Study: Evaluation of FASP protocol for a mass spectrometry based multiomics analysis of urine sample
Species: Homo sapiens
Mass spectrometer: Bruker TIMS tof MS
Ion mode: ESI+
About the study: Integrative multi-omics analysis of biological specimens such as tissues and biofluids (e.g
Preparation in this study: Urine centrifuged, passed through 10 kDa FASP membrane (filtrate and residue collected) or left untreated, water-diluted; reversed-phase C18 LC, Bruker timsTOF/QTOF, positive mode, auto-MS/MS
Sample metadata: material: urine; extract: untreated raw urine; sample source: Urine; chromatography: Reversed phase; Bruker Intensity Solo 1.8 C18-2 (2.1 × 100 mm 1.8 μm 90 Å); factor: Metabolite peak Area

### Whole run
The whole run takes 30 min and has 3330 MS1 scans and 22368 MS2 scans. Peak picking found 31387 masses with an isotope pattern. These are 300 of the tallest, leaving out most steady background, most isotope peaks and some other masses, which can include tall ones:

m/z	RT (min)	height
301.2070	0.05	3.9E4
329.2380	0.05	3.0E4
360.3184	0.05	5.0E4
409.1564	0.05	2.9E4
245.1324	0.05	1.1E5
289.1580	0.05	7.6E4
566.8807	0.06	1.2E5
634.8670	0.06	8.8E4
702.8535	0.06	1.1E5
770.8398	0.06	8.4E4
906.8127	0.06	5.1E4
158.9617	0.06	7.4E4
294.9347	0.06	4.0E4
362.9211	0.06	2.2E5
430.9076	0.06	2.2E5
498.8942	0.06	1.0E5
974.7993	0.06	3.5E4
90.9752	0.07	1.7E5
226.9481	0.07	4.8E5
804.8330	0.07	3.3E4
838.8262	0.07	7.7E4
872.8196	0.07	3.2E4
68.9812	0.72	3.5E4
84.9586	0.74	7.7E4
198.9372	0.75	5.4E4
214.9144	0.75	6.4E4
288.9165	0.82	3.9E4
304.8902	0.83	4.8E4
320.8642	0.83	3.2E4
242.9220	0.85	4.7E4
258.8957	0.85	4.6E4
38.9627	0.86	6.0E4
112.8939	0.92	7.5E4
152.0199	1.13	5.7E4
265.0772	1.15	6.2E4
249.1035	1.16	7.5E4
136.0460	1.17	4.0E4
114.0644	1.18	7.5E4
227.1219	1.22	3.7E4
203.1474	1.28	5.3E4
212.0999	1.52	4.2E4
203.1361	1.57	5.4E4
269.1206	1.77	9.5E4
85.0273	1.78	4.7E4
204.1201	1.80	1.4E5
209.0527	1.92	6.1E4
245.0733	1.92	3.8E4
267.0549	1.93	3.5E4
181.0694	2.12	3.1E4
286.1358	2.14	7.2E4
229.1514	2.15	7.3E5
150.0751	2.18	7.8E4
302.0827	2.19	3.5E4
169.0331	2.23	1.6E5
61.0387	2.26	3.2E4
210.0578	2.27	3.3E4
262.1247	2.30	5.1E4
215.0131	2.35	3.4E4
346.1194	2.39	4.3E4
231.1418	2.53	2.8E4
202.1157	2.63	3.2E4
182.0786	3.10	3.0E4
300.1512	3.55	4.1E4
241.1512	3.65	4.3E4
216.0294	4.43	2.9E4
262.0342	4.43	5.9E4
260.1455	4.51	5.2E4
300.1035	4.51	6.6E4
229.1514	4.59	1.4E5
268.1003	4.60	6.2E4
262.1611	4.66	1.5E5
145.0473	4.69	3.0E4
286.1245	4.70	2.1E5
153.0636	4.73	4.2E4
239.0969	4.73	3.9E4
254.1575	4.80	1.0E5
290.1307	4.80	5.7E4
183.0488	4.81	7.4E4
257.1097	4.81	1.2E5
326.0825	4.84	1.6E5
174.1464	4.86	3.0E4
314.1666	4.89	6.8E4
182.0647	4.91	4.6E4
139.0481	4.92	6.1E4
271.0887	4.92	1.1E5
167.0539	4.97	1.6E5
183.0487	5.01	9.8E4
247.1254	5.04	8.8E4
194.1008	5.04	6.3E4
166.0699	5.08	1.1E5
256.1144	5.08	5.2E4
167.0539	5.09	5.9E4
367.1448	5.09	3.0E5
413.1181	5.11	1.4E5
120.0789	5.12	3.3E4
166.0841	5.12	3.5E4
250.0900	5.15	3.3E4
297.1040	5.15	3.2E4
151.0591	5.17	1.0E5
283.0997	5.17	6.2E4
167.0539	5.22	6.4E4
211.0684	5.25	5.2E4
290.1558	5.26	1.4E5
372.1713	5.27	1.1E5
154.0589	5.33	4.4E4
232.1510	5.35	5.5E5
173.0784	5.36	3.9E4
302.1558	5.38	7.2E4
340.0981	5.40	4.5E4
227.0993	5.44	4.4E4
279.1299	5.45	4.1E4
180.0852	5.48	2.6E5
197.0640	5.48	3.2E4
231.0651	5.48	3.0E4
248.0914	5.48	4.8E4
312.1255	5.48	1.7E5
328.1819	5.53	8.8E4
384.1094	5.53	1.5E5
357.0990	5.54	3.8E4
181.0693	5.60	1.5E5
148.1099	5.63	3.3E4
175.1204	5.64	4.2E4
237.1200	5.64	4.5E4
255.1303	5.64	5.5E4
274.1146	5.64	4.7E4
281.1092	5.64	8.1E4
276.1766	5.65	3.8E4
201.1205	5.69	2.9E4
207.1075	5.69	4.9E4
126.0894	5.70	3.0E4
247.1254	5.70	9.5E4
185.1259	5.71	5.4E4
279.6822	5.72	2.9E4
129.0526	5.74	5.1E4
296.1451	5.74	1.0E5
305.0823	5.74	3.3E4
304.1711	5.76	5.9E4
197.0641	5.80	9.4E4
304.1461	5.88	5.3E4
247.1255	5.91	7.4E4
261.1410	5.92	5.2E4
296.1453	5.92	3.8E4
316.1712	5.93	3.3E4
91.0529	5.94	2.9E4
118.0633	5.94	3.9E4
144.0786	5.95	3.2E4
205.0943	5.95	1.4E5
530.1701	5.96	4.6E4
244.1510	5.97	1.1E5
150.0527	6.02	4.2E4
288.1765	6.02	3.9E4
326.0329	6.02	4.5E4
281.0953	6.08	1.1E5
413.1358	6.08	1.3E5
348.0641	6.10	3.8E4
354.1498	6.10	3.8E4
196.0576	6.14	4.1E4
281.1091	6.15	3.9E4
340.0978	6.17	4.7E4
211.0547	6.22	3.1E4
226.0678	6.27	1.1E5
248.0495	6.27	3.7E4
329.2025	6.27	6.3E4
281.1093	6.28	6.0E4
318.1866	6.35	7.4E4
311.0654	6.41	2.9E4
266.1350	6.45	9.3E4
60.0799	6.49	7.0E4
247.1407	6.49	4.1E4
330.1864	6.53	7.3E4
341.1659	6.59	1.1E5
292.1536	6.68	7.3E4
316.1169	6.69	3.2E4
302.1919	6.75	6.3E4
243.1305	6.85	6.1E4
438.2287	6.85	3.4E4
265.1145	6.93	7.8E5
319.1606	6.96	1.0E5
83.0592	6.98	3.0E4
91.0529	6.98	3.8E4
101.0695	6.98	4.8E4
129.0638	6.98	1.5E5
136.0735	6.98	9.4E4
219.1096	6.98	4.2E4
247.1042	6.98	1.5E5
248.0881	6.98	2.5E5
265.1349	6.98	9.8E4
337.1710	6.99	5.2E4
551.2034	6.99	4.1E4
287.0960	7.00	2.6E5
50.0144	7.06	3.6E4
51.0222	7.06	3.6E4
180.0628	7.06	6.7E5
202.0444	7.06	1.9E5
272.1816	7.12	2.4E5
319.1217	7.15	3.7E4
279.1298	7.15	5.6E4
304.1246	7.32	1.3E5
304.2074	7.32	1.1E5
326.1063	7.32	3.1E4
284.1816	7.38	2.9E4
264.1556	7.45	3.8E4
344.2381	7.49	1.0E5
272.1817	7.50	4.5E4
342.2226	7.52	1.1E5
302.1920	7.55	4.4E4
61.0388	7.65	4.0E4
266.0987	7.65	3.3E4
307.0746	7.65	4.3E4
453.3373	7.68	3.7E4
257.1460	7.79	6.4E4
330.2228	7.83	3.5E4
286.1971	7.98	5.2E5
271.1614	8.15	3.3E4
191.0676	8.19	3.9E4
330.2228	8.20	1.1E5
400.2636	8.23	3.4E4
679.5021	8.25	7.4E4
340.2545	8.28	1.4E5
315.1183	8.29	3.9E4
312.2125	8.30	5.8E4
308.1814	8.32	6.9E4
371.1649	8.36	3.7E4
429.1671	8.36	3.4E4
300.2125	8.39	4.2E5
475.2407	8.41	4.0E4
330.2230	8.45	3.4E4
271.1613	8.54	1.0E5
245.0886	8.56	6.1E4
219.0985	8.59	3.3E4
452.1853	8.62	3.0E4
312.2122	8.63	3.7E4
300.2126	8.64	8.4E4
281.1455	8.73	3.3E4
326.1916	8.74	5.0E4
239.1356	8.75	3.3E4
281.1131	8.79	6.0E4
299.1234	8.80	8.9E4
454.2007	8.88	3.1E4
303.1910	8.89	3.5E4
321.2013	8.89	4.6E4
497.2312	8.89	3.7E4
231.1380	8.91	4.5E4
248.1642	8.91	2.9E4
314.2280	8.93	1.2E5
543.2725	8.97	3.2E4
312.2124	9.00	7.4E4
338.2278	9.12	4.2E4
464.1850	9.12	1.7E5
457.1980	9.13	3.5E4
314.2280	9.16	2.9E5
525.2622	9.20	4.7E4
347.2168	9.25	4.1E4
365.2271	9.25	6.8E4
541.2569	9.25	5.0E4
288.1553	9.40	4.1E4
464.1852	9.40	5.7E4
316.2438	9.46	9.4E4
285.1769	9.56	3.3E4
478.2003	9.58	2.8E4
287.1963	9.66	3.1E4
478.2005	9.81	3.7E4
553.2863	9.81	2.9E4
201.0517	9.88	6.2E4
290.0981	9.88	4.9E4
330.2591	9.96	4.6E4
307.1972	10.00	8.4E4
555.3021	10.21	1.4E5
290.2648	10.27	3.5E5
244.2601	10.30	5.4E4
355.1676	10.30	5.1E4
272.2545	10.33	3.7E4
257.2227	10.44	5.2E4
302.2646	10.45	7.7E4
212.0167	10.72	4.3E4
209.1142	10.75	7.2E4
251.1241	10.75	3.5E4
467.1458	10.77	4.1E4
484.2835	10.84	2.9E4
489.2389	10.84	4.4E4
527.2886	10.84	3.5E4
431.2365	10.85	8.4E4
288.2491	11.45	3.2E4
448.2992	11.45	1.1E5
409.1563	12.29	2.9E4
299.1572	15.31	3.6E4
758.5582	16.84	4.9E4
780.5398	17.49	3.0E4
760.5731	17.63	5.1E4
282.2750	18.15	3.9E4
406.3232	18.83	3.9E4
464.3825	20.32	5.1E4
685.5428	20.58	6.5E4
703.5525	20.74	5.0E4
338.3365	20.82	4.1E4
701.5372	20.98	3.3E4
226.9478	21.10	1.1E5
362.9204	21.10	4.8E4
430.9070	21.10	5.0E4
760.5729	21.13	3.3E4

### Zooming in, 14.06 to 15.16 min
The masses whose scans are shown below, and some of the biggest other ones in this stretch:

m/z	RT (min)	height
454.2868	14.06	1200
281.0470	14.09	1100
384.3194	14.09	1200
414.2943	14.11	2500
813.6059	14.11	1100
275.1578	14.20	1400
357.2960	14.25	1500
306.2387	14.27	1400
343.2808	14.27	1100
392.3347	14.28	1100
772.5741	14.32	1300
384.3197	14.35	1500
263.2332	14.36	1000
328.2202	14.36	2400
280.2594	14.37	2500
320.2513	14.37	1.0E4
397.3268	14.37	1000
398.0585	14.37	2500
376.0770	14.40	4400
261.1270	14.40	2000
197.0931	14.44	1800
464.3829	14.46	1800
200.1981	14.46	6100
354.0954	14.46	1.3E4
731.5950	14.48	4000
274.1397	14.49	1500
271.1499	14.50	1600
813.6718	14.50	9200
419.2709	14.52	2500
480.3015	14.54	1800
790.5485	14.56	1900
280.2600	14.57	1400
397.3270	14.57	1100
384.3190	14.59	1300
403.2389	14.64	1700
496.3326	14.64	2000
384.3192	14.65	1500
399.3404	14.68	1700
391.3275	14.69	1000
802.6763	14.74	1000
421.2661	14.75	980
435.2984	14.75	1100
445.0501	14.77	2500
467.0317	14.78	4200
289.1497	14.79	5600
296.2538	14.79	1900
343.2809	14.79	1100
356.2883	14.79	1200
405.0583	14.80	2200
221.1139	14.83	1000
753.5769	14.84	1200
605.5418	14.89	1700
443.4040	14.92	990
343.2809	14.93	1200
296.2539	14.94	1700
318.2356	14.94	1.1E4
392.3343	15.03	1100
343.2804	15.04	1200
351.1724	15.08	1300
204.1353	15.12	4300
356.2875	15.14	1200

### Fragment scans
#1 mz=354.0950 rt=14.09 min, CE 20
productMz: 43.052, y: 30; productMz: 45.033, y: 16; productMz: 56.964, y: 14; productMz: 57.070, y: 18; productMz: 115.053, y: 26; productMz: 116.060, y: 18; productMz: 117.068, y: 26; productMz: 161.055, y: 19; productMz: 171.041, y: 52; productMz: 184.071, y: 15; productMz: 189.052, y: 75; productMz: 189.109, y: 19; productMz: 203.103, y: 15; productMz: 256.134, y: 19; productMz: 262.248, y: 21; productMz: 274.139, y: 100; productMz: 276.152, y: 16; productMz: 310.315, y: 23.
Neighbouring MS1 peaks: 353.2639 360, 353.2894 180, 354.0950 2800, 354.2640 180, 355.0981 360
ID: Ion C16H20NO6S+, likely [M+H]+ of C16H19NO6S; structure open. This scan alone may not settle the call. Confidence 0.88.
Annotated peaks:
274.139 C16H20NO3+ loss of SO3
256.134 C16H18NO2+ loss of H2O4S
189.052 C11H9O3+
117.068 C9H9+
115.053 C9H7+
57.070 C4H9+
45.033 C2H5O+
43.052 C3H7+

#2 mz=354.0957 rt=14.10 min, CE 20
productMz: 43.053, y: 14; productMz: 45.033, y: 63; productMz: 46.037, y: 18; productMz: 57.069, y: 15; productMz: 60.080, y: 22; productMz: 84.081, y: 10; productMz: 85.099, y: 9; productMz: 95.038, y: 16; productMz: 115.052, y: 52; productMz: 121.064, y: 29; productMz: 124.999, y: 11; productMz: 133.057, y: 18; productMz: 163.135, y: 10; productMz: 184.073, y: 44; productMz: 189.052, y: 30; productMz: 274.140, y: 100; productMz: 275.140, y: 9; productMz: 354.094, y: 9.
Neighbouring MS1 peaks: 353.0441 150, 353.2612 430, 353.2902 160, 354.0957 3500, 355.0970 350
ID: Precursor loses SO3 to 274.140. Small ions: 84.081 C5H10N+, 60.080 C3H10N+, 57.069 C4H9+, 45.033 C2H5O+, 43.053 C3H7+.

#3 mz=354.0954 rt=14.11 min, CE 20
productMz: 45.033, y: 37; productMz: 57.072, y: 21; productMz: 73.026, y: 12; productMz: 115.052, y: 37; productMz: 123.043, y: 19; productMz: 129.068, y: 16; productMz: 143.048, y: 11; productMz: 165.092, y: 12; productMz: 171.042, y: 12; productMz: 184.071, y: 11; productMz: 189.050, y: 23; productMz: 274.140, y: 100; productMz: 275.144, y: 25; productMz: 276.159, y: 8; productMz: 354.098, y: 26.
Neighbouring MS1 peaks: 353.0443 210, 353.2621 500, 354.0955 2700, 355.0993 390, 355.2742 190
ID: Ion C16H20NO6S+, likely [M+H]+ of C16H19NO6S; structure open. This scan alone may not settle the call. Confidence 0.88.
Annotated peaks:
354.098 C16H20NO6S+ precursor
274.140 C16H20NO3+ loss of SO3
171.042 C11H7O2+
143.048 C10H7O+
129.068 C10H9+
123.043 C7H7O2+
115.052 C9H7+
45.033 C2H5O+

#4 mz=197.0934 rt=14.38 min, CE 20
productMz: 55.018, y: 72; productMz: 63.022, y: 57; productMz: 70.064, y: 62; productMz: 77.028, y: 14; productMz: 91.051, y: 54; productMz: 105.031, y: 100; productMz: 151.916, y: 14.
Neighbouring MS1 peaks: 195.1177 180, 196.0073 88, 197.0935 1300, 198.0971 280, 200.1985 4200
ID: Small ions: 55.018 C3H3O+.

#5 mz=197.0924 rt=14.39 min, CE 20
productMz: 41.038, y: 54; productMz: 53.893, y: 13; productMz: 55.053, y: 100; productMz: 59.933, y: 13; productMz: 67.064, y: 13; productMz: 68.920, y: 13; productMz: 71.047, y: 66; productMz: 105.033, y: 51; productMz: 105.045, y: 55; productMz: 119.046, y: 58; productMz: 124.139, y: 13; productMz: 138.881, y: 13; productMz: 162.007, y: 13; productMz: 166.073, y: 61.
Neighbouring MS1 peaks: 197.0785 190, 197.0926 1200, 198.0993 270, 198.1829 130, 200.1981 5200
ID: Ion formula probably C14H13O+. This scan alone may not settle the call. Confidence 0.81.
Ranked candidates for C14H12O [M+H]+:
8% 4-Methylbenzophenone, Cc1ccc(C(=O)c2ccccc2)cc1
3% 2-cyclohexa-1,2,4-trien-1-yl-1-phenylethanone, O=C(CC1=C=CC=CC1)c1ccccc1
3% 1,2-Diphenylethanone, O=C(Cc1ccccc1)c1ccccc1
86% something else
Annotated peaks:
105.033 C7H5O+ loss of C7H8
71.047 C4H7O+
55.053 C4H7+
41.038 C3H5+

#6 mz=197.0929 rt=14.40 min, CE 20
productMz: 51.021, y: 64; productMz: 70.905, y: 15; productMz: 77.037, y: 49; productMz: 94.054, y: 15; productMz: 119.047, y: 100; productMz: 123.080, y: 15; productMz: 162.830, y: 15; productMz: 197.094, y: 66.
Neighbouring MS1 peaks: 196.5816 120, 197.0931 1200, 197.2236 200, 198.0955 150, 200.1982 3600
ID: Ion formula probably C14H13O+. This scan alone may not settle the call. Confidence 0.82.
Ranked candidates for C14H12O [M+H]+:
8% 4-Methylbenzophenone, Cc1ccc(C(=O)c2ccccc2)cc1
3% 2-cyclohexa-1,2,4-trien-1-yl-1-phenylethanone, O=C(CC1=C=CC=CC1)c1ccccc1
3% 1,2-Diphenylethanone, O=C(Cc1ccccc1)c1ccccc1
86% something else
Annotated peaks:
197.094 C14H13O+ precursor
119.047 C8H7O+ loss of C6H6
77.037 C6H5+
51.021 C4H3+

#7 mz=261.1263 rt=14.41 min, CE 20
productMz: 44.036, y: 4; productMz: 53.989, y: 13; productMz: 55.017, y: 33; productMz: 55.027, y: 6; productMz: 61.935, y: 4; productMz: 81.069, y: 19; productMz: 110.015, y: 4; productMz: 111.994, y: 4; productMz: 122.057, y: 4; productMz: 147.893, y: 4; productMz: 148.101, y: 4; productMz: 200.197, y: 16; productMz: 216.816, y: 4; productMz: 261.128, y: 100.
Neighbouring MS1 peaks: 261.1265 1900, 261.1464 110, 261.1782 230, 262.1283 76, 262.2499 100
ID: Small ions: 55.027 C2H3N2+, 55.017 C3H3O+.

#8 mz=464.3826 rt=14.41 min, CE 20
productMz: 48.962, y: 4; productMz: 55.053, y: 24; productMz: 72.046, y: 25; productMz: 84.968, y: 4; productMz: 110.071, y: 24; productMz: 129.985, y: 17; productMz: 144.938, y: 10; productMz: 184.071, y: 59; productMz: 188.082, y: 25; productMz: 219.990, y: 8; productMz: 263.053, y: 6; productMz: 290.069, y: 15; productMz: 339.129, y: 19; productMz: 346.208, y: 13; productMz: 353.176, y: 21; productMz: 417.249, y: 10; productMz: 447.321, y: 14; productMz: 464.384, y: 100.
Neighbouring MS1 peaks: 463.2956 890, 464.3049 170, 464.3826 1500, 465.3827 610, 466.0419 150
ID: Small ions: 72.046 C3H6NO+, 55.053 C4H7+.

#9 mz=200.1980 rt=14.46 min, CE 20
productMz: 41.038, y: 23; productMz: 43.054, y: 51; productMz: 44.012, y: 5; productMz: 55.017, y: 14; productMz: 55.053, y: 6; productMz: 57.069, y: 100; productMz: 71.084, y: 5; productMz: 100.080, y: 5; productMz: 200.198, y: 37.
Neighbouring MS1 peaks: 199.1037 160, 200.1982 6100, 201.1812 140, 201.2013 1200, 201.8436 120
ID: The ion is C12H26NO+. Confidence 1.00.
Annotated peaks:
200.198 C12H26NO+ precursor
71.084 C5H11+
57.069 C4H9+
55.053 C4H7+
55.017 C3H3O+
44.012 CH2NO+
43.054 C3H7+
41.038 C3H5+

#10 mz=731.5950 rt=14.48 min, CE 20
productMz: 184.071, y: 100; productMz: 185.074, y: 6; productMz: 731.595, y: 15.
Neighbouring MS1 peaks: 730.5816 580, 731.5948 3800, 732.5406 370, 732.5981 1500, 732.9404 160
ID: The ion is C41H84N2O6P+. This scan alone may not settle the call. Confidence 0.94.
Annotated peaks:
731.595 C41H84N2O6P+ precursor
184.071 C5H15NO4P+

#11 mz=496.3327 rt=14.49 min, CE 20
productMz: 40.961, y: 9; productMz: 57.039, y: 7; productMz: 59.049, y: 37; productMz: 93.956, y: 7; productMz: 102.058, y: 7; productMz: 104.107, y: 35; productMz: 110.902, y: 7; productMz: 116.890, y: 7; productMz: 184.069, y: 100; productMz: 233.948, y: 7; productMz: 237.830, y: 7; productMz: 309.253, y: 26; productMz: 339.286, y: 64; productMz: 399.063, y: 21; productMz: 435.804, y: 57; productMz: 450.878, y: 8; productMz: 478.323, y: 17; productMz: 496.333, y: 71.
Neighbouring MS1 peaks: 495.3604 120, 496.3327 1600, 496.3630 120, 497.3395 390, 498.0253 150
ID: Ion formula probably C24H51NO7P+. Confidence 0.69.
Annotated peaks:
496.333 C24H51NO7P+ precursor
478.323 C24H49NO6P+ loss of H2O
339.286 C21H39O3+
309.253 C16H38O3P+
104.107 C5H14NO+
59.049 C3H7O+

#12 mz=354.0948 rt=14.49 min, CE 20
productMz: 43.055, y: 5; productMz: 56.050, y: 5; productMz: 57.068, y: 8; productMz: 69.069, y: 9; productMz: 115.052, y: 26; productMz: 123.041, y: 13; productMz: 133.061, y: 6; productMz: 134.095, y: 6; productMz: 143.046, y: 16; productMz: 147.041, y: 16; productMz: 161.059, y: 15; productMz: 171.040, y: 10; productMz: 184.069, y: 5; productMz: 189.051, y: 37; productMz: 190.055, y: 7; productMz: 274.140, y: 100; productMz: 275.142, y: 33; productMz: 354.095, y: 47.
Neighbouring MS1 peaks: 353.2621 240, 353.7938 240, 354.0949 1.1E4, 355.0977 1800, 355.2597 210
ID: Ion C16H20NO6S+, likely [M+H]+ of C16H19NO6S; structure open. Confidence 0.93.
Ranked candidates for C16H19NO6S [M+H]+:
7% O=C(C=CC=Cc1ccc(O)c(OS(=O)(=O)O)c1)N1CCCCC1 (in silico)
4% O=C(C=CC=Cc1ccc(OS(=O)(=O)O)c(O)c1)N1CCCCC1 (in silico)
89% something else
Annotated peaks:
354.095 C16H20NO6S+ precursor
274.140 C16H20NO3+ loss of SO3
161.059 C10H9O2+
147.041 C9H7O2+
134.095 C9H12N+
115.052 C9H7+
69.069 C5H9+
56.050 C3H6N+
43.055 C3H7+

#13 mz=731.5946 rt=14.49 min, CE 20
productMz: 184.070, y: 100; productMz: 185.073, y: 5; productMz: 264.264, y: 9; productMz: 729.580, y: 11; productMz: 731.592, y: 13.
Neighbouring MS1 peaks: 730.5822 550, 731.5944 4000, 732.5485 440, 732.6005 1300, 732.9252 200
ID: The ion is C41H84N2O6P+. This scan alone may not settle the call.

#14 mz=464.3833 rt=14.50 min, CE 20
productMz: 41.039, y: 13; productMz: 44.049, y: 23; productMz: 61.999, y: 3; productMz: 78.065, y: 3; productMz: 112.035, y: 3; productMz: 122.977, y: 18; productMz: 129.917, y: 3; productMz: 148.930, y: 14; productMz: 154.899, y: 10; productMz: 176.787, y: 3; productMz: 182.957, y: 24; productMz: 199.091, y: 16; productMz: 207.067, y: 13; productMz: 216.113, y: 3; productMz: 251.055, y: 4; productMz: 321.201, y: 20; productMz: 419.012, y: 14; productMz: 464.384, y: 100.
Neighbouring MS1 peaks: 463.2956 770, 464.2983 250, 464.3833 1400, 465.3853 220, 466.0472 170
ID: Small ions: 44.049 C2H6N+, 41.039 C3H5+.

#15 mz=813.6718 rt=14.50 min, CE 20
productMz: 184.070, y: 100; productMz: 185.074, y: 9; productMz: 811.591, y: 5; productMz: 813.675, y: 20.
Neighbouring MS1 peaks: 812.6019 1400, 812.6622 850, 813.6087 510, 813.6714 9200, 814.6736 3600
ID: The ion is C47H94N2O6P+.

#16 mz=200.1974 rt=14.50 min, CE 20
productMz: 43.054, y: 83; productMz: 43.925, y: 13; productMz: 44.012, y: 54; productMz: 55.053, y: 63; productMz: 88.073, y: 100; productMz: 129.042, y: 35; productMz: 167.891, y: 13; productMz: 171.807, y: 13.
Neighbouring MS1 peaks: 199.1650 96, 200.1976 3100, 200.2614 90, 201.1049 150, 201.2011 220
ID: Ion C12H26NO+, likely [M+H]+ of C12H25NO; structure open. This scan alone may not settle the call. Confidence 0.91.
Annotated peaks:
88.073 C4H10NO+
55.053 C4H7+
44.012 CH2NO+
43.054 C3H7+

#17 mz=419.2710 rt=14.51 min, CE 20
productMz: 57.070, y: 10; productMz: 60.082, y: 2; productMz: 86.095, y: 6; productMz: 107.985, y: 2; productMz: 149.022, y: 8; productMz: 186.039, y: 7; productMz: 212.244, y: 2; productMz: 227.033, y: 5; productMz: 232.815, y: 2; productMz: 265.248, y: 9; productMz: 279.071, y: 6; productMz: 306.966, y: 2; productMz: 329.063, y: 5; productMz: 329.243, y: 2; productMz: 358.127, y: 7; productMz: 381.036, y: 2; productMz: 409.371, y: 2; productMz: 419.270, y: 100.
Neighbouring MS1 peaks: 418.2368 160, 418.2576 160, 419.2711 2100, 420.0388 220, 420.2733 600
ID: Small ions: 86.095 C5H12N+, 60.082 C3H10N+, 57.070 C4H9+. Often a marker: 86.095 (leucine or isoleucine immonium); isomers are possible.

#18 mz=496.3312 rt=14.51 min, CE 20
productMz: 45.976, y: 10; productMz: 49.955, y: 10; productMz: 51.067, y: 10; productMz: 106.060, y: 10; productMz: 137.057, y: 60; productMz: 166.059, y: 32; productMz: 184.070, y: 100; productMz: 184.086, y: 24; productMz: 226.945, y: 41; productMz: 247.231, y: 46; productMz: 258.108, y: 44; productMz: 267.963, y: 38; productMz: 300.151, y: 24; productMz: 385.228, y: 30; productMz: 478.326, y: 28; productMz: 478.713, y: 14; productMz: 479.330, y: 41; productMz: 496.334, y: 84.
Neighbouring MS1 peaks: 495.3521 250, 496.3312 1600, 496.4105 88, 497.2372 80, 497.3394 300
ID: The ion is C24H51NO7P+. This scan alone may not settle the call.

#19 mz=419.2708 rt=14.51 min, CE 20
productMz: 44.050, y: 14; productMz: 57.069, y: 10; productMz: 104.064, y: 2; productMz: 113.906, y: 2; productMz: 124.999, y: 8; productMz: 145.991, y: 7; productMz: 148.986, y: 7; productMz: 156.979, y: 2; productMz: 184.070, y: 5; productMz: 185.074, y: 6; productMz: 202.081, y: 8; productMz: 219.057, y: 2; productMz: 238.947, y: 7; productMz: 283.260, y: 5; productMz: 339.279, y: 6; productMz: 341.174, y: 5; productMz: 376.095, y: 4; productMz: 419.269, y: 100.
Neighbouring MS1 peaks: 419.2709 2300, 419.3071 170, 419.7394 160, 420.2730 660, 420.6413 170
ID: Small ions: 57.069 C4H9+, 44.050 C2H6N+.

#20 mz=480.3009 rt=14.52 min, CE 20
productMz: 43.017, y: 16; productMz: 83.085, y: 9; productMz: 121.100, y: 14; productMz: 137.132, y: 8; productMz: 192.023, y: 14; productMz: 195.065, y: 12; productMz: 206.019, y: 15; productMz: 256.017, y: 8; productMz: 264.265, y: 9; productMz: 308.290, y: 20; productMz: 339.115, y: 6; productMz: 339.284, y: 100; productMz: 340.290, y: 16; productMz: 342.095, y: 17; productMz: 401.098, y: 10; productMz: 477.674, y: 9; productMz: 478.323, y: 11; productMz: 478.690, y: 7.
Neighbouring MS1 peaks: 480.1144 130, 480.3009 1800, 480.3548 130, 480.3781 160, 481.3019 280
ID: A weak lead: LPE 18:1, C23H46NO7P, [M+H]+. Confidence 0.58.
Annotated peaks:
339.284 C21H39O3+
308.290 C20H38NO+
264.265 C18H34N+
206.019 C6H9NO5P+
195.065 C10H11O4+
137.132 C10H17+
121.100 C9H13+
83.085 C6H11+
43.017 C2H3O+

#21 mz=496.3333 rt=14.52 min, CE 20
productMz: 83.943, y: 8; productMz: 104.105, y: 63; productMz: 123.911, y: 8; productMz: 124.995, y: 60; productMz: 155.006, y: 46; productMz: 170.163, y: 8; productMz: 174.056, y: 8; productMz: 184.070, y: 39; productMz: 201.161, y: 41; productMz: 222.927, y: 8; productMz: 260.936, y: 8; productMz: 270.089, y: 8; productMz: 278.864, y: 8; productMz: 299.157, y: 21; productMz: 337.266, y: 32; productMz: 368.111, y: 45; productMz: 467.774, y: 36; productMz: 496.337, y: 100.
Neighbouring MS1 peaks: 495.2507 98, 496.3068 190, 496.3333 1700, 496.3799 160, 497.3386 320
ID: Ion formula probably C24H51NO7P+.

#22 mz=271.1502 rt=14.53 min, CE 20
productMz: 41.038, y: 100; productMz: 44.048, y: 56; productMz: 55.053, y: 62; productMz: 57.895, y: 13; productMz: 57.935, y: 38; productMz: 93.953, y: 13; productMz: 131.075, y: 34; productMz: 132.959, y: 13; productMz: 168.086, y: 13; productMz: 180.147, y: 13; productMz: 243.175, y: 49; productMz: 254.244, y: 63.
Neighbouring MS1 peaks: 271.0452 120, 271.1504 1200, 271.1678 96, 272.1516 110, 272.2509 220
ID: Small ions: 55.053 C4H7+, 44.048 C2H6N+, 41.038 C3H5+.

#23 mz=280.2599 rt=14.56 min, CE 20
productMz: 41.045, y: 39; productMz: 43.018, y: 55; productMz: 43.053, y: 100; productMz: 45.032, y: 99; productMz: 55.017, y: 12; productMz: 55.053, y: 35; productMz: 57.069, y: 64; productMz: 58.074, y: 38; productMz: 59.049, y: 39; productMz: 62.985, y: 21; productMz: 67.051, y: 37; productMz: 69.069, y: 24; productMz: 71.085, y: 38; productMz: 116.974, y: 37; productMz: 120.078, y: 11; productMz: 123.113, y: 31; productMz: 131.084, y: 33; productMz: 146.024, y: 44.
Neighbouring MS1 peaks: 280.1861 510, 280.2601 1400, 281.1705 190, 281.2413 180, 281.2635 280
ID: Small ions: 71.085 C5H11+, 69.069 C5H9+, 59.049 C3H7O+, 57.069 C4H9+, 55.053 C4H7+, 55.017 C3H3O+, 45.032 C2H5O+, 43.053 C3H7+, 43.018 C2H3O+. Ranked ion formulas (unconfirmed): C18H34NO+, score 0.16.

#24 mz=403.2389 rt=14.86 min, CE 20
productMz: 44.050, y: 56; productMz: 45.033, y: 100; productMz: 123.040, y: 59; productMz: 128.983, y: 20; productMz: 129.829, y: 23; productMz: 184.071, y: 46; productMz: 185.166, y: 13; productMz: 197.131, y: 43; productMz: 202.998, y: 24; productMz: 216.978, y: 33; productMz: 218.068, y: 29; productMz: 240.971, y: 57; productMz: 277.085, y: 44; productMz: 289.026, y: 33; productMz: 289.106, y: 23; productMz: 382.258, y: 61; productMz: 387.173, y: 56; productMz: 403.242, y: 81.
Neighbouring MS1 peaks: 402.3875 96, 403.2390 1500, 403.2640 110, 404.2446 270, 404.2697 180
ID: Small ions: 45.033 C2H5O+, 44.050 C2H6N+.

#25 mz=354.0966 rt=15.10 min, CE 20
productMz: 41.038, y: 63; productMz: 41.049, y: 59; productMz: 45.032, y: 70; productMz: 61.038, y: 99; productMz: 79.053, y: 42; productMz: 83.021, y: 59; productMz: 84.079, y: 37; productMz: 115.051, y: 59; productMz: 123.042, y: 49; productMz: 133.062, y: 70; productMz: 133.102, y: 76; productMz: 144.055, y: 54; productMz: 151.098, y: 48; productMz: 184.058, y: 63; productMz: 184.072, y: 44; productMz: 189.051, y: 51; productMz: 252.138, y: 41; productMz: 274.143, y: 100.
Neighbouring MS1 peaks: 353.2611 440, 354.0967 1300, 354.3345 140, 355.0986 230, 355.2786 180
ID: Precursor loses SO3 to 274.143. Small ions: 84.079 C5H10N+, 45.032 C2H5O+, 41.038 C3H5+. Often a marker: 84.079 (lysine or pipecolate immonium); isomers are possible.

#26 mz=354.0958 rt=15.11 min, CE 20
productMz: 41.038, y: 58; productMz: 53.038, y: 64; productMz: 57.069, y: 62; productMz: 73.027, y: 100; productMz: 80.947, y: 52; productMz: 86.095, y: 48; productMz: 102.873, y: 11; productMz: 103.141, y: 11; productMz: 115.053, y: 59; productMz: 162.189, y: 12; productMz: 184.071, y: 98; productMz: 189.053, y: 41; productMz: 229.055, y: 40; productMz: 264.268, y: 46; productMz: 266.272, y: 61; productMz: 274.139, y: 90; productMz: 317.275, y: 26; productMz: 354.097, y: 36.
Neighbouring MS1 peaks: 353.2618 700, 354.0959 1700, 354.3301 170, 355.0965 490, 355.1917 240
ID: Precursor loses SO3 to 274.139. Small ions: 86.095 C5H12N+, 73.027 C3H5O2+, 57.069 C4H9+, 41.038 C3H5+. Ranked ion formulas (unconfirmed): C16H20NO6S+, score 0.10.

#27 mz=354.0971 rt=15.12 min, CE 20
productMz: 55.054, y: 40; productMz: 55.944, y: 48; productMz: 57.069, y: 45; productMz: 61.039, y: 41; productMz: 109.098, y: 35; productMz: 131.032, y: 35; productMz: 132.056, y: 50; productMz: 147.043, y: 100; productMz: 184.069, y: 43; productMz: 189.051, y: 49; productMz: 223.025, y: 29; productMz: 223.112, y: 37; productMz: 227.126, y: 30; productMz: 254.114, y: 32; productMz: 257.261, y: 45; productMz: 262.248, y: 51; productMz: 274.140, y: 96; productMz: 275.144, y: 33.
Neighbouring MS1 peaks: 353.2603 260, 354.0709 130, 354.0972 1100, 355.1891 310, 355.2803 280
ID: Ion formula probably C16H20NO6S+. This spectrum alone may not be enough to confirm it. Confidence 0.61.
Annotated peaks:
274.140 C16H20NO3+ loss of SO3
254.114 C16H16NO2+
223.112 C13H19OS+
147.043 C9H7O2+
131.032 C5H7O4+
57.069 C4H9+
55.054 C4H7+

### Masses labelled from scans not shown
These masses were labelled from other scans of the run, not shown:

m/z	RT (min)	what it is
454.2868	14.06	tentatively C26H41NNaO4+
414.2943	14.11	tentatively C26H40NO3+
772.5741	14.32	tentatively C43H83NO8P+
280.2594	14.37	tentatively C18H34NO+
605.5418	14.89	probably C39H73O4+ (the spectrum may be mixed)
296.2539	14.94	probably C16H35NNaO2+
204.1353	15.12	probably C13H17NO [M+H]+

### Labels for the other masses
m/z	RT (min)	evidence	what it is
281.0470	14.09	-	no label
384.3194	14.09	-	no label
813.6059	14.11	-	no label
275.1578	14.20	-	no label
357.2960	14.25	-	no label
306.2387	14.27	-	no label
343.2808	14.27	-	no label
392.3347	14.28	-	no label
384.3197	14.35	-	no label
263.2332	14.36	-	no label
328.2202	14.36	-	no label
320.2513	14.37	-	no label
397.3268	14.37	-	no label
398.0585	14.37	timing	probably [M+2Na-H]+ of the molecule that gives 354.0954 (C16H19NO6S)
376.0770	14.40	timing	probably [M+Na]+ of the molecule that gives 354.0954 (C16H19NO6S)
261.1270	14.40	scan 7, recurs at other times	no label (perhaps background, or a peak's tail)
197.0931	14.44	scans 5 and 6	tentatively C14H13O+
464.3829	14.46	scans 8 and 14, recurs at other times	no label (perhaps background, or a peak's tail)
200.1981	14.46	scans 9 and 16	probably C12H25NO [M+H]+
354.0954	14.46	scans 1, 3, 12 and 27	probably C16H19NO6S [M+H]+
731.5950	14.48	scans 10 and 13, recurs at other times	probably C41H84N2O6P+ (perhaps background, or a peak's tail)
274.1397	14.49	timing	probably an in-source fragment of the molecule that gives 354.0954 (C16H19NO6S)
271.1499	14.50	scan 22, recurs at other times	no label (perhaps background, or a peak's tail)
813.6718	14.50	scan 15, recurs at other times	probably C47H94N2O6P+ (perhaps background, or a peak's tail)
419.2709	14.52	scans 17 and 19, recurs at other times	no label (perhaps background, or a peak's tail)
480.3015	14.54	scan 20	tentatively LPE 18:1, C23H46NO7P [M+H]+
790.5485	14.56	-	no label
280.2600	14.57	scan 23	no label
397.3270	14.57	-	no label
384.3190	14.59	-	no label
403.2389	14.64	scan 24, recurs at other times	no label (perhaps background, or a peak's tail)
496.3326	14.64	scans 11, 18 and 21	tentatively C24H51NO7P+
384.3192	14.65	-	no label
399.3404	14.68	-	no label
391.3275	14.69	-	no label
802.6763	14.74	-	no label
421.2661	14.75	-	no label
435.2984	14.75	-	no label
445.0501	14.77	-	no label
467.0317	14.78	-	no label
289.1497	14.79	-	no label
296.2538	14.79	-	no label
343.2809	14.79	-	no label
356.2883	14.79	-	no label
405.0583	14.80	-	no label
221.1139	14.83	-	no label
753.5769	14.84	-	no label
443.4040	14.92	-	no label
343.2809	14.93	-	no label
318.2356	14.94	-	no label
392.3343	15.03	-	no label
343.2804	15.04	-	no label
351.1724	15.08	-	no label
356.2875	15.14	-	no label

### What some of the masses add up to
- At 14.46 min, 4 masses probably come from one molecule, C16H19NO6S: 354.0954 [M+H]+, 376.0770 [M+Na]+, 398.0585 [M+2Na-H]+ and 274.1397 fragment.